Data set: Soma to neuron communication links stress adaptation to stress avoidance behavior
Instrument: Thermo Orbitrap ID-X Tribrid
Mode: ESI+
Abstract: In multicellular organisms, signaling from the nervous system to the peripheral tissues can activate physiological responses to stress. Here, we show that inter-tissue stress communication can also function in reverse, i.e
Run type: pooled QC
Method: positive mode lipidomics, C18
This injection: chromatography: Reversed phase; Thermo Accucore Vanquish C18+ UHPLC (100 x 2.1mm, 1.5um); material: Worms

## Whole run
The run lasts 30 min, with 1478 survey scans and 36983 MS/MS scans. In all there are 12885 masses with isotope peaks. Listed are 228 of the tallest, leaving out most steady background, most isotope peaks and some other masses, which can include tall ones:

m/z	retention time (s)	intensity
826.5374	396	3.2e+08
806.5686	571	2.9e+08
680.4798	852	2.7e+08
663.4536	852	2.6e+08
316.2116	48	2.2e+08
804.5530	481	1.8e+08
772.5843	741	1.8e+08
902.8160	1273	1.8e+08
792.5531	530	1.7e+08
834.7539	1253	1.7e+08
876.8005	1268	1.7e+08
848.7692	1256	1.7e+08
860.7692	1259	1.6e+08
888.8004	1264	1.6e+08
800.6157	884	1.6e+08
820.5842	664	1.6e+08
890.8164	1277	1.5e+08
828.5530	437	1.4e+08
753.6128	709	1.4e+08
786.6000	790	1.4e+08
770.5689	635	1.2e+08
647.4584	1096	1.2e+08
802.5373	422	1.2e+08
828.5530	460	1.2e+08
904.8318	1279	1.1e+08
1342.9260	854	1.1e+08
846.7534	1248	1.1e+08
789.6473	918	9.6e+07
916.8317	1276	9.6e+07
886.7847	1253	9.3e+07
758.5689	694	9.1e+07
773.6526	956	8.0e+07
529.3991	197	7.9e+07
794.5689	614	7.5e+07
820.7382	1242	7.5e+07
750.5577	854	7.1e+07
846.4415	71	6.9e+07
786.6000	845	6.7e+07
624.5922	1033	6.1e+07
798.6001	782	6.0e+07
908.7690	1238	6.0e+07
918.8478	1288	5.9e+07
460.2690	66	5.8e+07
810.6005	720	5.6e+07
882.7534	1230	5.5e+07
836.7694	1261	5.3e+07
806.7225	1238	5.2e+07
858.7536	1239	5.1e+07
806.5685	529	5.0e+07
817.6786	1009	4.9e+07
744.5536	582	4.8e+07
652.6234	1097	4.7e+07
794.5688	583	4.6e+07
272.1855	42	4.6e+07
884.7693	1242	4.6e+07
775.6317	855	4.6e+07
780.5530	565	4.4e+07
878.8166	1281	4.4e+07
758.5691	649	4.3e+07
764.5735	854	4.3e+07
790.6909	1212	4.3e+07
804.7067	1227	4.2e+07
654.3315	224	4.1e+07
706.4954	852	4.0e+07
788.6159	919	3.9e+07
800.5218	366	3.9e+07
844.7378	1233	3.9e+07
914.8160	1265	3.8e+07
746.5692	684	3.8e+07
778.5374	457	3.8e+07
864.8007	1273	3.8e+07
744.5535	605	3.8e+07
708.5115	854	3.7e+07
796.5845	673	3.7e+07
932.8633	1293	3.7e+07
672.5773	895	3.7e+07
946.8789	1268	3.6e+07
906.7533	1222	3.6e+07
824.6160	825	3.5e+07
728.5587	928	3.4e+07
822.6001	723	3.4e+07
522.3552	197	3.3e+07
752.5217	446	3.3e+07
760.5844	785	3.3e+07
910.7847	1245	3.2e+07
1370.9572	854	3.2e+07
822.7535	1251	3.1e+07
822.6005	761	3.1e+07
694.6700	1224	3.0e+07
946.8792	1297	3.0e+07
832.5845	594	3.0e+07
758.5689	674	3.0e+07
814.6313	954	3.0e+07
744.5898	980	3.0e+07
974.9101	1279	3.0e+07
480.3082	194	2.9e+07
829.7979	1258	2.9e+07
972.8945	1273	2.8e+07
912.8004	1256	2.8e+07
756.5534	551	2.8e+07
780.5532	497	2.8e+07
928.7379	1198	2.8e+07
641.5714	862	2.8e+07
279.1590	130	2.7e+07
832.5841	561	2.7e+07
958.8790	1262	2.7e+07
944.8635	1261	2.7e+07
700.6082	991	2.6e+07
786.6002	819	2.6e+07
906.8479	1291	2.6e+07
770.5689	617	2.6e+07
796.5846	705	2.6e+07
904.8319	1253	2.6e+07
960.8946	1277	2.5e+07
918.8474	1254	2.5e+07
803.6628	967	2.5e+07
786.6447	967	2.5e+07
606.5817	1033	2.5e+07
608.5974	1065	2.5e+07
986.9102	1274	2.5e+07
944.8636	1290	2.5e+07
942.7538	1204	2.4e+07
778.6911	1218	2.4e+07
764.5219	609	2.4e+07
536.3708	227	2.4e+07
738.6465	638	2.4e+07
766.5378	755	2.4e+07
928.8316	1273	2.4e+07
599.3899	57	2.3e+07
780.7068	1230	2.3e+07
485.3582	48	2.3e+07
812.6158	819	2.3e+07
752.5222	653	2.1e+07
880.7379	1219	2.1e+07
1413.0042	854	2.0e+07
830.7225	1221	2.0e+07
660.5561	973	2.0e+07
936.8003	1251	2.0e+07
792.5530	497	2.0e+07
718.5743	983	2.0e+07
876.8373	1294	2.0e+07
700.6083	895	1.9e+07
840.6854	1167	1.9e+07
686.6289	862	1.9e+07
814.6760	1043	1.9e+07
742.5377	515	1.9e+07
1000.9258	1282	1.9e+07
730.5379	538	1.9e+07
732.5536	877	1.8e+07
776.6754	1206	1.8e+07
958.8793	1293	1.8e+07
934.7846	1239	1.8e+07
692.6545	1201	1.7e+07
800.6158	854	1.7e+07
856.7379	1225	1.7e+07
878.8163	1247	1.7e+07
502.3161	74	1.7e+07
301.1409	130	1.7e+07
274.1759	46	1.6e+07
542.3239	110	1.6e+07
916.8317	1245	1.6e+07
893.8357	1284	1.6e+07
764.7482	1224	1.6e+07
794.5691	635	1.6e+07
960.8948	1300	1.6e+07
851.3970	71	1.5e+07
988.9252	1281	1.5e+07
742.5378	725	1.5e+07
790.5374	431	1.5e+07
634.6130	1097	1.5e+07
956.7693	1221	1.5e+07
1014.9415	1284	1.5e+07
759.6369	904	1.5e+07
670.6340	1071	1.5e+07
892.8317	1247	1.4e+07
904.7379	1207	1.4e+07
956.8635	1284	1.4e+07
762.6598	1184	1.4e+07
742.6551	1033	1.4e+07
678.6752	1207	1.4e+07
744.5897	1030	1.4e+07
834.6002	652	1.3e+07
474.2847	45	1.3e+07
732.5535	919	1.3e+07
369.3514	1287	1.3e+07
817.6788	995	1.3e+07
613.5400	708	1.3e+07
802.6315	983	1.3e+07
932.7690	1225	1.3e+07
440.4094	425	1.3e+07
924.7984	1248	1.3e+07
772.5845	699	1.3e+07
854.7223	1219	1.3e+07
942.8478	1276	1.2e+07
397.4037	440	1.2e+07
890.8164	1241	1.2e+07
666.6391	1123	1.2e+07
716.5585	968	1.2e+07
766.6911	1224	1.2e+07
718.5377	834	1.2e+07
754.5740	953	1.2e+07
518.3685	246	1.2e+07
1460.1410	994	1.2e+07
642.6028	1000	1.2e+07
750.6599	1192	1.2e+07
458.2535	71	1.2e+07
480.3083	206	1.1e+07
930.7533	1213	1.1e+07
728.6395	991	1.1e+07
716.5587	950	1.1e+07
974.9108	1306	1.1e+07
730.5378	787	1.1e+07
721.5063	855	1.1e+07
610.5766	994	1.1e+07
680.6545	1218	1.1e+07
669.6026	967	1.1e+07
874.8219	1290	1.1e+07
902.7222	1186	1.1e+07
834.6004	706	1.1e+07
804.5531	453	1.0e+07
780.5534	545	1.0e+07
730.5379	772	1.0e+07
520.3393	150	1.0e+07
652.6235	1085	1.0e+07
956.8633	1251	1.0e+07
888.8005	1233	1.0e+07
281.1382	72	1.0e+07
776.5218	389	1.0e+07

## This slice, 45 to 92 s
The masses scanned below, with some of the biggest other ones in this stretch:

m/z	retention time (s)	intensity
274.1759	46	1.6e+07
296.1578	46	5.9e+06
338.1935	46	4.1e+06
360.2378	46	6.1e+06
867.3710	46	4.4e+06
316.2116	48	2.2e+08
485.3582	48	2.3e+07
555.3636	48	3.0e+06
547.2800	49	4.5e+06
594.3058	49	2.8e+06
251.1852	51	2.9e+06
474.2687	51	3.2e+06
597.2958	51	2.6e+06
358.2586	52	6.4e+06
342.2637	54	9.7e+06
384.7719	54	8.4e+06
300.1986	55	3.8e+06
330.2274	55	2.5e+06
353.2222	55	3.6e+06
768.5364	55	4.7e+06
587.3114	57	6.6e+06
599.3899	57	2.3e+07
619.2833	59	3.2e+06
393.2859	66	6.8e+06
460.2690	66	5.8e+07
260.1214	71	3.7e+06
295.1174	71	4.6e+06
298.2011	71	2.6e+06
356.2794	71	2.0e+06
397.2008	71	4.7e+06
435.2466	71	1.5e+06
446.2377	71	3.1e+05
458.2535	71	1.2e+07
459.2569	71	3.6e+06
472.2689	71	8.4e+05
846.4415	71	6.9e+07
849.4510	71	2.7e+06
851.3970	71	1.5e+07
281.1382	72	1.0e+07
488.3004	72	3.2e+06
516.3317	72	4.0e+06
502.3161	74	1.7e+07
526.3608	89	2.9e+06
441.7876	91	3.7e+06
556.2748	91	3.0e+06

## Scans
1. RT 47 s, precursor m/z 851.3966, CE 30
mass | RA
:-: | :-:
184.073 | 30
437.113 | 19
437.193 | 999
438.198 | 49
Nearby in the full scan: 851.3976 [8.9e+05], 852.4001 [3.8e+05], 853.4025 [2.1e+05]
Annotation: Best ion formula, uncertain: C48H60NaO12+. Confidence 0.62.
Peak assignments:
- 437.193 = C24H30NaO6+

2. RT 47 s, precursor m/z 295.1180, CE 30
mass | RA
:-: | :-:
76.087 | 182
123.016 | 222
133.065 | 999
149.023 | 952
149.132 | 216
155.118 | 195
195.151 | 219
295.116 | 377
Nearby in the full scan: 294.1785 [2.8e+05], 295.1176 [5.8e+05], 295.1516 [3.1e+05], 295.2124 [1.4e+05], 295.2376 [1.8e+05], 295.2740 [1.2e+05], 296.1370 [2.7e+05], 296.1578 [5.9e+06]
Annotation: Best ion formula, uncertain: C15H19O6+. This scan alone may not settle the call. Confidence 0.88. The spectrum may be mixed.
Peak assignments:
- 295.116 = C15H19O6+ precursor
- 149.132 = C11H17+
- 149.023 = C8H5O3+
- 133.065 = C9H9O+

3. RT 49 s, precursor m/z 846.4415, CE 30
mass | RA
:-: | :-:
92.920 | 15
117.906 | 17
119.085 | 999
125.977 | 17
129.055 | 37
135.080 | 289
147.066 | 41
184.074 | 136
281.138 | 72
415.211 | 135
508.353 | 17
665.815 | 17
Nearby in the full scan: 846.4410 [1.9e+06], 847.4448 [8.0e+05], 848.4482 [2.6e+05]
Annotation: Best ion formula, uncertain: C48H64NO12+. This ion alone may not settle the call. Confidence 0.70.
Peak assignments:
- 415.211 = C24H31O6+
- 281.138 = C15H21O5+
- 147.066 = C6H11O4+
- 135.080 = C9H11O+
- 119.085 = C9H11+

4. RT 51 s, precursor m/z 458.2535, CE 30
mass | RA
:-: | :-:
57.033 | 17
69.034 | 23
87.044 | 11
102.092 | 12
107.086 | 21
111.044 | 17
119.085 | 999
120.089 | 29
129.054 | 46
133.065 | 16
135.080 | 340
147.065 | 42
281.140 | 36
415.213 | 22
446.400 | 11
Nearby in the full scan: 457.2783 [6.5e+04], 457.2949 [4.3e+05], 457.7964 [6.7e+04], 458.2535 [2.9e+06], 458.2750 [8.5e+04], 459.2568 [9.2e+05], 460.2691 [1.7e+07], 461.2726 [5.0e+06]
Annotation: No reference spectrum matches. Formula candidates: C26H36NO6+ 0.86. Under C26H36NO6+: peaks explained: 147.065 C6H11O4+, 135.080 C9H11O+, 129.054 C6H9O3+, 119.085 C9H11+.

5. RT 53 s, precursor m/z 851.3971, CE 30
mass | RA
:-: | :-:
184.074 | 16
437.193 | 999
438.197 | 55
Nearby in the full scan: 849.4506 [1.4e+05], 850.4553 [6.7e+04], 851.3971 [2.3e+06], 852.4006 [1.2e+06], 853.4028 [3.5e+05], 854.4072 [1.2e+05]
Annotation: Best ion formula, uncertain: C48H60NaO12+. Confidence 0.73.
Peak assignments:
- 437.193 = C24H30NaO6+

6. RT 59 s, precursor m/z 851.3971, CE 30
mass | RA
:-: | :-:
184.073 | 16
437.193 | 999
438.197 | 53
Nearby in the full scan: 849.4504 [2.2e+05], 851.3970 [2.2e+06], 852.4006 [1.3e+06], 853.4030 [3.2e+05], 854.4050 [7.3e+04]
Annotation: Best ion formula, uncertain: C48H60NaO12+. Confidence 0.73.
Peak assignments:
- 437.193 = C24H30NaO6+

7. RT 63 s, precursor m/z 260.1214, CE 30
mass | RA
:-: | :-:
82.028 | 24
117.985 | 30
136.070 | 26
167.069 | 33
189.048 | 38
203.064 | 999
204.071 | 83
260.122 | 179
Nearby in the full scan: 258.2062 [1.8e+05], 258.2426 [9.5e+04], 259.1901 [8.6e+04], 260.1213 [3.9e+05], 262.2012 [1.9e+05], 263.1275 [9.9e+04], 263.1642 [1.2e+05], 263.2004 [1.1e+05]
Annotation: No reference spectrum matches. Formula candidates: C14H18N3S+ 0.93.

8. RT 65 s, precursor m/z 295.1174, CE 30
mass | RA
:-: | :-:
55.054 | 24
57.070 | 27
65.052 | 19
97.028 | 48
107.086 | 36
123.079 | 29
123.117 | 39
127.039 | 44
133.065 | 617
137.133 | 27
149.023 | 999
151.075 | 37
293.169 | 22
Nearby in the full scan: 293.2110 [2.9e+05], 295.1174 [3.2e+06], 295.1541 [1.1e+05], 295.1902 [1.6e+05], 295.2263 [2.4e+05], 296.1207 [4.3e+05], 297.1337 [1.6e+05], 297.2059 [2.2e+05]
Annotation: Best ion formula, uncertain: C15H19O6+. Confidence 0.83.
Peak assignments:
- 149.023 = C8H5O3+
- 133.065 = C9H9O+
- 127.039 = C6H7O3+
- 97.028 = C5H5O2+

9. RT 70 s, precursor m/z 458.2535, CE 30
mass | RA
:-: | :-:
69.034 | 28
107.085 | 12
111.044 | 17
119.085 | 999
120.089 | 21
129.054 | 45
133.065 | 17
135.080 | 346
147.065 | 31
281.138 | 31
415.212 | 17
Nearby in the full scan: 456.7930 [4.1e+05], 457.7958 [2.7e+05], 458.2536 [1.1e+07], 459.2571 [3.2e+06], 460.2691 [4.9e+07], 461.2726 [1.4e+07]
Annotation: Level 4: C26H36NO6+.
Peak assignments:
- 135.080 = C9H11O+
- 129.054 = C6H9O3+
- 119.085 = C9H11+

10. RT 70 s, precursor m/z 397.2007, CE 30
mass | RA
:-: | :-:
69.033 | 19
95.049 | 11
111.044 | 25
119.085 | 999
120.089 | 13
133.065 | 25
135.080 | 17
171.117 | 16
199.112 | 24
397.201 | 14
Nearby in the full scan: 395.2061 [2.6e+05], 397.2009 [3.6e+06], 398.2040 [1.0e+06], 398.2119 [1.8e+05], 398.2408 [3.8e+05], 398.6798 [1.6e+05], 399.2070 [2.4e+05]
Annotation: Ion formula C24H29O5+; adduct and structure open. Confidence 0.96.
Peak assignments:
- 397.201 = C24H29O5+ precursor
- 119.085 = C9H11+
Possible structures for C24H30O6 [M+H-H2O]+ (probability):
- 21% Dimethyldibenzylidene sorbitol, Cc1ccc(C2OC3COC(c4ccc(C)c(C)c4)OC3C(C(O)CO)O2)cc1C
- 7% Cc1ccc(C)c(C2OC3COC(c4cc(C)ccc4C)OC3C(C(O)CO)O2)c1
- 72% none of these

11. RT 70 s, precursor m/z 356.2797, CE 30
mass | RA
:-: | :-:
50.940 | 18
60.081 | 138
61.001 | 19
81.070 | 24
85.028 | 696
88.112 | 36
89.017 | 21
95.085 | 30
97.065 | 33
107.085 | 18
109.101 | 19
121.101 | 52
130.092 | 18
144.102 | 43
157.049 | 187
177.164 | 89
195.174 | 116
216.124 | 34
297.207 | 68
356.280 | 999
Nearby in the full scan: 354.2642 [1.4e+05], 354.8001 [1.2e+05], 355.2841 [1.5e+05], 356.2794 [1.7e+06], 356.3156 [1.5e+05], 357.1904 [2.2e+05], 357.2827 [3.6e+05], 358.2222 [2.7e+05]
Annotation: [M+H]+ of CAR 13:1, C20H37NO4 (rule-based lipid annotation).
Peak assignments:
- 356.280 = C20H38NO4+ precursor
- 195.174 = C13H23O+
- 177.164 = C13H21+
- 157.049 = C7H9O4+
- 144.102 = C7H14NO2+
- 121.101 = C9H13+
- 97.065 = C6H9O+
- 95.085 = C7H11+
- 88.112 = C5H14N+
- 85.028 = C4H5O2+
- 60.081 = C3H10N+

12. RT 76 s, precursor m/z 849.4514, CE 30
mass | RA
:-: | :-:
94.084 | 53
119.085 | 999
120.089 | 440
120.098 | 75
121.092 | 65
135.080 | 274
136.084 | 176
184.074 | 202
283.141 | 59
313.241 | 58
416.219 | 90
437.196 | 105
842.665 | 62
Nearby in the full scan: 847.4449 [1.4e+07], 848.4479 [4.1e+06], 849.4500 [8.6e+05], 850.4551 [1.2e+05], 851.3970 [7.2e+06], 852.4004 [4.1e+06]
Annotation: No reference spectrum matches. No confident formula. Fragments with one fitting formula: 135.080 C9H11O+, 119.085 C9H11+.

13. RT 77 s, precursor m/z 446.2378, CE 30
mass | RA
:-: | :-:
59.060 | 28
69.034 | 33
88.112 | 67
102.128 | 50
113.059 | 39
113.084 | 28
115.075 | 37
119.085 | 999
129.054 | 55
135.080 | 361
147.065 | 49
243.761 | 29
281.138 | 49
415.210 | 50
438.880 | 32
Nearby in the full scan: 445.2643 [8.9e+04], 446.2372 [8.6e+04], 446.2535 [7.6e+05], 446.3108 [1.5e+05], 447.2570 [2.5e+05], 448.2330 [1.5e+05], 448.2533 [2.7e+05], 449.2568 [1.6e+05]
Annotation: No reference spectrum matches. Formula candidates: C21H36NO9+ 0.67. Under C21H36NO9+: assigned ions: 281.138 C15H21O5+, 147.065 C6H11O4+, 135.080 C9H11O+, 129.054 C6H9O3+, 119.085 C9H11+. The spectrum may be mixed.

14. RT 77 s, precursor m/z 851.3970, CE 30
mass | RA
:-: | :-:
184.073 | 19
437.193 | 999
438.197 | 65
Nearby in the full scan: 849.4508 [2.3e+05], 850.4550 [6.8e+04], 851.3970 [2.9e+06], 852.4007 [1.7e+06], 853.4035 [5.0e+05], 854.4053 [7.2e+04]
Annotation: Best ion formula, uncertain: C48H60NaO12+. Confidence 0.73.
Peak assignments:
- 437.193 = C24H30NaO6+

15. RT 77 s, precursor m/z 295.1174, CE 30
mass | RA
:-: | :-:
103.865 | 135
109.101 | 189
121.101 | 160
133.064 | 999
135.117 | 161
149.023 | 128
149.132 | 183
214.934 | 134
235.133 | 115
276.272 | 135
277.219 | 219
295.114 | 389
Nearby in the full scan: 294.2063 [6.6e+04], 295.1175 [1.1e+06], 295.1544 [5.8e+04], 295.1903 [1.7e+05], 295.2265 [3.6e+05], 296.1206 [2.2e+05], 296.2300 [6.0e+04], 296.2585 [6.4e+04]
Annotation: Ion formula C15H19O6+; adduct and structure open. This scan alone may not settle the call. Confidence 0.93.
Peak assignments:
- 295.114 = C15H19O6+ precursor
- 149.132 = C11H17+
- 149.023 = C8H5O3+
- 135.117 = C10H15+
- 133.064 = C9H9O+
- 121.101 = C9H13+
- 109.101 = C8H13+

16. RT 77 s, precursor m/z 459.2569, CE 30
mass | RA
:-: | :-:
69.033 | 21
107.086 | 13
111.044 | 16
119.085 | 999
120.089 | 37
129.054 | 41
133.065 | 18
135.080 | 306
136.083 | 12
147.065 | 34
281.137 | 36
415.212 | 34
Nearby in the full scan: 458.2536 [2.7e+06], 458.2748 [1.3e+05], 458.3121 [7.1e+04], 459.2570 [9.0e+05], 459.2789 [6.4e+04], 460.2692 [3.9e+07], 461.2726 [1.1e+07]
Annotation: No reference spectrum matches. No confident formula. Fragments with one fitting formula: 135.080 C9H11O+, 119.085 C9H11+.

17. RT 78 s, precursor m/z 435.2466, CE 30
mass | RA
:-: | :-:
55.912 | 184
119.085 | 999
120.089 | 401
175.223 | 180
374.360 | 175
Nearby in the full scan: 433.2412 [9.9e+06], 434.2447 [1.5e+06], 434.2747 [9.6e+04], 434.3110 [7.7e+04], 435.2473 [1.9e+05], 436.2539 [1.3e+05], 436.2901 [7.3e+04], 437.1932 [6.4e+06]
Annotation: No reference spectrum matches. No confident formula. Fragments with one fitting formula: 119.085 C9H11+.

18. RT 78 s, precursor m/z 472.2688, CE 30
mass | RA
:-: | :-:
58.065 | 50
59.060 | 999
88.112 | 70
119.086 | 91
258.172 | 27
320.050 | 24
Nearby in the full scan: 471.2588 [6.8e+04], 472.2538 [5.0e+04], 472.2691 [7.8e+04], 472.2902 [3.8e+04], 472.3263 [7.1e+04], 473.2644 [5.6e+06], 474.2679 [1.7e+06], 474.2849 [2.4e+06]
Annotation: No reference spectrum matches. No confident formula. Fragments with one fitting formula: 119.086 C9H11+, 88.112 C5H14N+, 59.060 C2H7N2+, 58.065 C3H8N+. The spectrum may be mixed.

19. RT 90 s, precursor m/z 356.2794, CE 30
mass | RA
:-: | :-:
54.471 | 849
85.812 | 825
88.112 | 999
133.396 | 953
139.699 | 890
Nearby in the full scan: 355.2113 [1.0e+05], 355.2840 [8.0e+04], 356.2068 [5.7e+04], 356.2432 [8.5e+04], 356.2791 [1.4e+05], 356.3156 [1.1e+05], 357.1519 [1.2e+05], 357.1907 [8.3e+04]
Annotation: Best ion formula, uncertain: C20H38NO4+. This scan alone may not settle the call. Much of the strong signal is not assigned to this ion. The spectrum may be mixed.

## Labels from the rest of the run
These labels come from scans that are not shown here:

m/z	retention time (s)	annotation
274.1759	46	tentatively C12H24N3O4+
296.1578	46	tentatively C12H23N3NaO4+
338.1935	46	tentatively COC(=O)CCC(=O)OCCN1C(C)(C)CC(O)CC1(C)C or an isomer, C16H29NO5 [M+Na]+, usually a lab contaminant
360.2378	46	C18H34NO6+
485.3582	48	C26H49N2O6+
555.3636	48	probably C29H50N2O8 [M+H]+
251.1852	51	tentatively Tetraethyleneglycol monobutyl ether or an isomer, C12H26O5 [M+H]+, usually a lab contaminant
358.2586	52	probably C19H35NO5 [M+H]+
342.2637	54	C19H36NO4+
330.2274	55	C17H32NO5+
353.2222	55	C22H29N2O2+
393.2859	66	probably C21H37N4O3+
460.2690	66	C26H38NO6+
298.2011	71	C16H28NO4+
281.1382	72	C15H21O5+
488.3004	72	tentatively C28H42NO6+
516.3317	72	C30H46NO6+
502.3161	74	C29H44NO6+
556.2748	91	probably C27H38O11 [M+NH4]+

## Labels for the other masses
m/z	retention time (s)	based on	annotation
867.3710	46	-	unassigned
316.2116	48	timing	probably [M+H]+ of the molecule that gives 338.1935 (tentatively COC(=O)CCC(=O)OCCN1C(C)(C)CC(O)CC1(C)C or an isomer), usually a lab contaminant
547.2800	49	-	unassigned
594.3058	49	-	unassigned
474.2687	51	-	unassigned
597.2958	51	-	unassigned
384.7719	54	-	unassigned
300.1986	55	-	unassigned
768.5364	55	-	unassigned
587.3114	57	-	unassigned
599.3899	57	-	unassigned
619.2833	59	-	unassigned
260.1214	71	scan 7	unassigned
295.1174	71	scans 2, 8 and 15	tentatively C15H19O6+ (the spectrum may be mixed)
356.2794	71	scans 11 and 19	CAR 13:1, C20H37NO4 [M+H]+
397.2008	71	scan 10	C24H29O5+
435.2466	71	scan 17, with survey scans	probably an isotope peak of 432.2378
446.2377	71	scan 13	unassigned
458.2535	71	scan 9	C26H36NO6+
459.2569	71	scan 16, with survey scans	probably an isotope peak of 458.2535
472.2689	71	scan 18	unassigned
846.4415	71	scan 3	tentatively C48H64NO12+
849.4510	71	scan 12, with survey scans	probably an isotope peak of 846.4415
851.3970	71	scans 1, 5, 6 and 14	tentatively C48H60NaO12+
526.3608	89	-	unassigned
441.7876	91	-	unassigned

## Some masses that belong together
- At 46 s, 2 masses probably come from one molecule, tentatively COC(=O)CCC(=O)OCCN1C(C)(C)CC(O)CC1(C)C or an isomer (C16H29NO5), usually a lab contaminant: 338.1935 [M+Na]+ and 316.2116 [M+H]+.